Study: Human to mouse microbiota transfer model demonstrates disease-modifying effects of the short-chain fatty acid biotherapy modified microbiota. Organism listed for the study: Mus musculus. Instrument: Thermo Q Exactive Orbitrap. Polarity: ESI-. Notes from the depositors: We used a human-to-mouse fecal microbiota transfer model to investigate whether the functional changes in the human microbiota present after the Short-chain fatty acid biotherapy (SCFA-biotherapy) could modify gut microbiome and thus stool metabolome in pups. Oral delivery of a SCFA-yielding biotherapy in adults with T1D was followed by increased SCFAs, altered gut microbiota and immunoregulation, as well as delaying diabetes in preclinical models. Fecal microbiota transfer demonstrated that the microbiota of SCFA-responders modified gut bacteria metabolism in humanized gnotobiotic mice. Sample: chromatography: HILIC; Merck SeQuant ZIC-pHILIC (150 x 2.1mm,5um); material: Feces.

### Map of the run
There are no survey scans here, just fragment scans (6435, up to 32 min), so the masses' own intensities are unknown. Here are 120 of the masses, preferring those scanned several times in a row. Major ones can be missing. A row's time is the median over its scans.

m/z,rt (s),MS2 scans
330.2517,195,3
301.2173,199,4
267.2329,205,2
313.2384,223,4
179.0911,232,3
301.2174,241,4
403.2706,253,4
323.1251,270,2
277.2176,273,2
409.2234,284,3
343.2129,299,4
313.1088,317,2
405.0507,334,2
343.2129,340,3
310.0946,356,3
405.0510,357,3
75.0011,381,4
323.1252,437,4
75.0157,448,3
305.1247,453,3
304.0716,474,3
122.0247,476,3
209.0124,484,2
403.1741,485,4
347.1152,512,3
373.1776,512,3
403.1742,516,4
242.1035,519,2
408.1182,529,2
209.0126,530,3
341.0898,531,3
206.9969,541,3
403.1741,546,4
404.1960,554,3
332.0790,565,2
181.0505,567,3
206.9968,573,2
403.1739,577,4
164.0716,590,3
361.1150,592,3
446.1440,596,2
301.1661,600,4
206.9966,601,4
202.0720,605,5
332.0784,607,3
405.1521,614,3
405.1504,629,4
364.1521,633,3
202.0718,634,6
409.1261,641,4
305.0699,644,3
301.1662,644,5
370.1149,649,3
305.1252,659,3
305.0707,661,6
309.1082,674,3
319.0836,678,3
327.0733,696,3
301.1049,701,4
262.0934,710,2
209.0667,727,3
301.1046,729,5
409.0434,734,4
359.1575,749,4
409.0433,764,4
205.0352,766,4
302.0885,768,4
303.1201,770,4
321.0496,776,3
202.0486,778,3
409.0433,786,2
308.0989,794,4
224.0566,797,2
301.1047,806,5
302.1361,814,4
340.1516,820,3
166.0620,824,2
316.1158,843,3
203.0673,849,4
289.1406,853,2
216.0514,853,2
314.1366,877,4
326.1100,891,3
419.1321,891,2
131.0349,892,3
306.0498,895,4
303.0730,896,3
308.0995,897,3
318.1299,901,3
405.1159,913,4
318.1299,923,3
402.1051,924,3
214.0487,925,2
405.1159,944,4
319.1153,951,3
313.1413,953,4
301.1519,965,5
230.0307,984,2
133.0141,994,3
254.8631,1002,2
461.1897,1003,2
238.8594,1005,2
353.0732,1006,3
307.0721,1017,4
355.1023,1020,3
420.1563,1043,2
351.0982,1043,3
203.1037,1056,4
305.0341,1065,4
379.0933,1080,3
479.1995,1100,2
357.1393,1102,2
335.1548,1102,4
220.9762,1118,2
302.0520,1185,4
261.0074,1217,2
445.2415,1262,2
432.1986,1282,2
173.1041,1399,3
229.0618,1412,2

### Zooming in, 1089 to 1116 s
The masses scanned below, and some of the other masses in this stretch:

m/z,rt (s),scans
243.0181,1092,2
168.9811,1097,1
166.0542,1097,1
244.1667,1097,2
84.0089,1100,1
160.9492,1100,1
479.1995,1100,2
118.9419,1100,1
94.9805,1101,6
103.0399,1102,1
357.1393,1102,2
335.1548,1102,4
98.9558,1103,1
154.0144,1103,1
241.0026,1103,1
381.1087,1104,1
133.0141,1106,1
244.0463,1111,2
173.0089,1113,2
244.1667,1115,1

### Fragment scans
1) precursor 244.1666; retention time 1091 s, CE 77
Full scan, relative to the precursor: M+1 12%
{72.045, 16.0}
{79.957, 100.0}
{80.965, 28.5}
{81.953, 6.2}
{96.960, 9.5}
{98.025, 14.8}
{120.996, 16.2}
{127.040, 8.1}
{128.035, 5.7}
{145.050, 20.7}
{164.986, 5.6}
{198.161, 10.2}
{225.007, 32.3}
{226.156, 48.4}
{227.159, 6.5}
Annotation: Composition C11H22N3O3-; not identified further. This scan alone may not settle the call. Some main peaks are unassigned, so the spectrum may be mixed.

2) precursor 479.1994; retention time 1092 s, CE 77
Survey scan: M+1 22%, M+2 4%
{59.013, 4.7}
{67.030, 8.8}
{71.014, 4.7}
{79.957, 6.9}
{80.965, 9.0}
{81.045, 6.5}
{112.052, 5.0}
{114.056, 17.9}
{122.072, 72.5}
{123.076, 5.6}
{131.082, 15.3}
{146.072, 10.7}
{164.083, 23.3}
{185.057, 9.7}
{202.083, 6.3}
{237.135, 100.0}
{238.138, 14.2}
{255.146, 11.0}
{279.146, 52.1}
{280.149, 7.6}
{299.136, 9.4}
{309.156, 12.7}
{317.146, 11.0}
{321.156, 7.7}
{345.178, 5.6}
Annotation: Mass differences fit C6H10O5 to 317.146. Ranked ion formulas (unconfirmed): C18H31N4O11- 0.74. If right, neutral C18H32N4O11, [M-H]-. Assuming C18H31N4O11-: peaks explained: 345.178 C14H25N4O6-, 309.156 C14H21N4O4-, 299.136 C12H19N4O5-, 279.146 C13H19N4O3-, 255.146 C11H19N4O3-, 237.135 C11H17N4O2-, 202.083 C7H12N3O4-, 185.057 C7H9N2O4-, 164.083 C8H10N3O-, 146.072 C8H8N3-, 131.082 C5H11N2O2-, 122.072 C6H8N3-, 114.056 C5H8NO2-, 112.052 C4H6N3O-, 81.045 C4H5N2-, 71.014 C3H3O2-, 67.030 C3H3N2-, 59.013 C2H3O2-. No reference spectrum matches.

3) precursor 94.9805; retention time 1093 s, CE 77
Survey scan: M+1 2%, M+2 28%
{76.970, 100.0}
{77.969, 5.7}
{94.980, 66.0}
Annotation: Reads as inorganic or metal-containing ion. This scan alone may not settle the call. (p = 0.78)

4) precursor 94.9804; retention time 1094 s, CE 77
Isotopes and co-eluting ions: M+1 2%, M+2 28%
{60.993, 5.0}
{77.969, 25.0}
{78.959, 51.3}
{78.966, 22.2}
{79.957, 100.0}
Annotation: Reads as inorganic or metal-containing ion. (p = 0.80)

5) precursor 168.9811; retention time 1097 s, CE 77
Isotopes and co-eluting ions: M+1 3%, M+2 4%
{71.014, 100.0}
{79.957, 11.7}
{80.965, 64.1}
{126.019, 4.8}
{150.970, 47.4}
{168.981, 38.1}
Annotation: [M-H]- of C3H6O6S, probably 3-sulfolactic acid, O=C(O)C(O)CS(=O)(=O)O. (p = 0.76).
Peaks:
71.014 = C3H3O2-
80.965 = HO3S-
150.970 = C3H3O5S-
168.981 = C3H5O6S- (precursor)
Structure candidates for C3H6O6S [M-H]-, most likely first:
3-sulfolactic acid, O=C(O)C(O)CS(=O)(=O)O: 76%
other: 24%

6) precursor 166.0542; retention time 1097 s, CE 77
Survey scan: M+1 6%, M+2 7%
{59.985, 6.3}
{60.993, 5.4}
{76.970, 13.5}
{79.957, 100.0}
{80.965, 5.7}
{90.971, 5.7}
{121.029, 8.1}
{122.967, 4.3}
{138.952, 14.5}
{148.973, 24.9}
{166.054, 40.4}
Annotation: Likely formula C5H13NO3S ([M-H]-, ion C5H12NO3S-). (p = 0.84). Class: Organic sulfonic acids and derivatives.
Peaks:
60.993 = CHO3-
76.970 = CHO2S-
80.965 = HO3S-
166.054 = C5H12NO3S- (precursor)
Structure candidates for C5H13NO3S [M-H]-, most likely first:
2-(propylamino)ethanesulfonic acid, CCCNCCS(=O)(=O)O: 8%
2-(propan-2-ylamino)ethanesulfonic acid, CC(C)NCCS(=O)(=O)O: 4%
other: 88%

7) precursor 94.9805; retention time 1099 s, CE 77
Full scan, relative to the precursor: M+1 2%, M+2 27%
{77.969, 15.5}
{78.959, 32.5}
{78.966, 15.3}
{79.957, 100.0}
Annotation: Reads as inorganic or metal-containing ion. (p = 0.80)

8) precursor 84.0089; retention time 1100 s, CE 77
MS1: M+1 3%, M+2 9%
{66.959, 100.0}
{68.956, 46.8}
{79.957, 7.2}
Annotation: Likely formula C3H3NO2 ([M-H]-, ion C3H2NO2-).

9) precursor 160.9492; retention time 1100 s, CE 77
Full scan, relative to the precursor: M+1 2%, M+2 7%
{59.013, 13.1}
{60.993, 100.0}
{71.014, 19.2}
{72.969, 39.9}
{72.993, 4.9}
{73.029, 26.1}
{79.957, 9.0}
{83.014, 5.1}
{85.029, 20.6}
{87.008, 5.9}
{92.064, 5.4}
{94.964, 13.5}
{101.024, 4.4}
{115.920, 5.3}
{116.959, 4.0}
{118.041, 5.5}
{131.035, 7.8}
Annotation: Formula: undetermined. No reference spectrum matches.

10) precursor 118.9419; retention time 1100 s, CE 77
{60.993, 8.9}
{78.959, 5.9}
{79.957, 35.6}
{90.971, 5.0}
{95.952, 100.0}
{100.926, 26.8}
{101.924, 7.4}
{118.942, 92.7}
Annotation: Reads as inorganic or metal-containing ion. (p = 0.80) The spectrum may be mixed.

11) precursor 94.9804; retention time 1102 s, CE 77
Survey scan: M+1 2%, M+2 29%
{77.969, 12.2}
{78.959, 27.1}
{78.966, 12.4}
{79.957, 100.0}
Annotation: Reads as inorganic or metal-containing ion. (p = 0.80)

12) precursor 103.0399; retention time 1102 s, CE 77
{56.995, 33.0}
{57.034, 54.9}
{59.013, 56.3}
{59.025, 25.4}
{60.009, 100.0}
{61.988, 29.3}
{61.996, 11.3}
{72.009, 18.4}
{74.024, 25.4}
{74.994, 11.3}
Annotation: Composition C4H7O3-; not identified further. Some main peaks are unassigned, so the spectrum may be mixed. The spectrum may be mixed.

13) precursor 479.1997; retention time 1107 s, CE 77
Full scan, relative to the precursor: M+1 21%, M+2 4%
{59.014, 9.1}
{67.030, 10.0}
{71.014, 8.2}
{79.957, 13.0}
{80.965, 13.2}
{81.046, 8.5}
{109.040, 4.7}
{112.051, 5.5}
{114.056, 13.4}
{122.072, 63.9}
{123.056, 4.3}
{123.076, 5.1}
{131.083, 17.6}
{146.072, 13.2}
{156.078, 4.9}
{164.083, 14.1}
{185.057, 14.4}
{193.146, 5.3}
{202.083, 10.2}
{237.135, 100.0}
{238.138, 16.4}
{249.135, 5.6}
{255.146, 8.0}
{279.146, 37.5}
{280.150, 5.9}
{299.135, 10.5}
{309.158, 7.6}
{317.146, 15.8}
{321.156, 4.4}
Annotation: Mass differences fit C6H10O5 to 317.146, C6H12O6 to 299.135. Ranked ion formulas (unconfirmed): C18H31N4O11- 0.55. If right, neutral C18H32N4O11, [M-H]-. Assuming C18H31N4O11-: assigned product ions: 321.156 C15H21N4O4-, 279.146 C13H19N4O3-, 255.146 C11H19N4O3-, 237.135 C11H17N4O2-, 202.083 C7H12N3O4-, 193.146 C10H17N4-, 185.057 C7H9N2O4-, 164.083 C8H10N3O-, 156.078 C6H10N3O2-, 146.072 C8H8N3-, 131.083 C5H11N2O2-, 123.056 C6H7N2O-, 122.072 C6H8N3-, 114.056 C5H8NO2-, 112.051 C4H6N3O-, 109.040 C5H5N2O-, 81.046 C4H5N2-, 71.014 C3H3O2-, 67.030 C3H3N2-, 59.014 C2H3O2-. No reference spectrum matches.

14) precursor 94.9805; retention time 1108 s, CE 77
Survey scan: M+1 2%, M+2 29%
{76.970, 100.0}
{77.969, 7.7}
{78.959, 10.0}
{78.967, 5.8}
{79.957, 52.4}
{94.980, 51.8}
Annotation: Reads as inorganic or metal-containing ion. (p = 0.80)

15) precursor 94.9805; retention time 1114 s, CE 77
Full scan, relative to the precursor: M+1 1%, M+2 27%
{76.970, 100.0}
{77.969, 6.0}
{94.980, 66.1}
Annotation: Reads as inorganic or metal-containing ion. This scan alone may not settle the call. (p = 0.78)

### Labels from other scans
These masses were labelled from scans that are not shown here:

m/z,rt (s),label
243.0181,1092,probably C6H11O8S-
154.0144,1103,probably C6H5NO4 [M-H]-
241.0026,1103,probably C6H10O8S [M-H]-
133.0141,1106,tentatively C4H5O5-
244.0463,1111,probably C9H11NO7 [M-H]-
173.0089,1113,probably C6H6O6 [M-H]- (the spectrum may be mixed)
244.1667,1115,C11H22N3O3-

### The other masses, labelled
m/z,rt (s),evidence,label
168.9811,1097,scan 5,"likely 3-sulfolactic acid, C3H6O6S [M-H]-"
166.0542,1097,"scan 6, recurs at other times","probably C5H13NO3S [M-H]- (perhaps background, or a peak's tail)"
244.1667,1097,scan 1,probably C11H22N3O3- (the spectrum may be mixed)
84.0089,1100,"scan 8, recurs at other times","probably C3H3NO2 [M-H]- (perhaps background, or a peak's tail)"
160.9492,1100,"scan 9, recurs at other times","unassigned (perhaps background, or a peak's tail)"
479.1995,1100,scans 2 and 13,unassigned
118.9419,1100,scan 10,probably an inorganic or metal-containing ion
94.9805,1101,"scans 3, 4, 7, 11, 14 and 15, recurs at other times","probably an inorganic or metal-containing ion (perhaps background, or a peak's tail)"
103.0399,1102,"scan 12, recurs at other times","probably C4H7O3- (the spectrum may be mixed) (perhaps background, or a peak's tail)"
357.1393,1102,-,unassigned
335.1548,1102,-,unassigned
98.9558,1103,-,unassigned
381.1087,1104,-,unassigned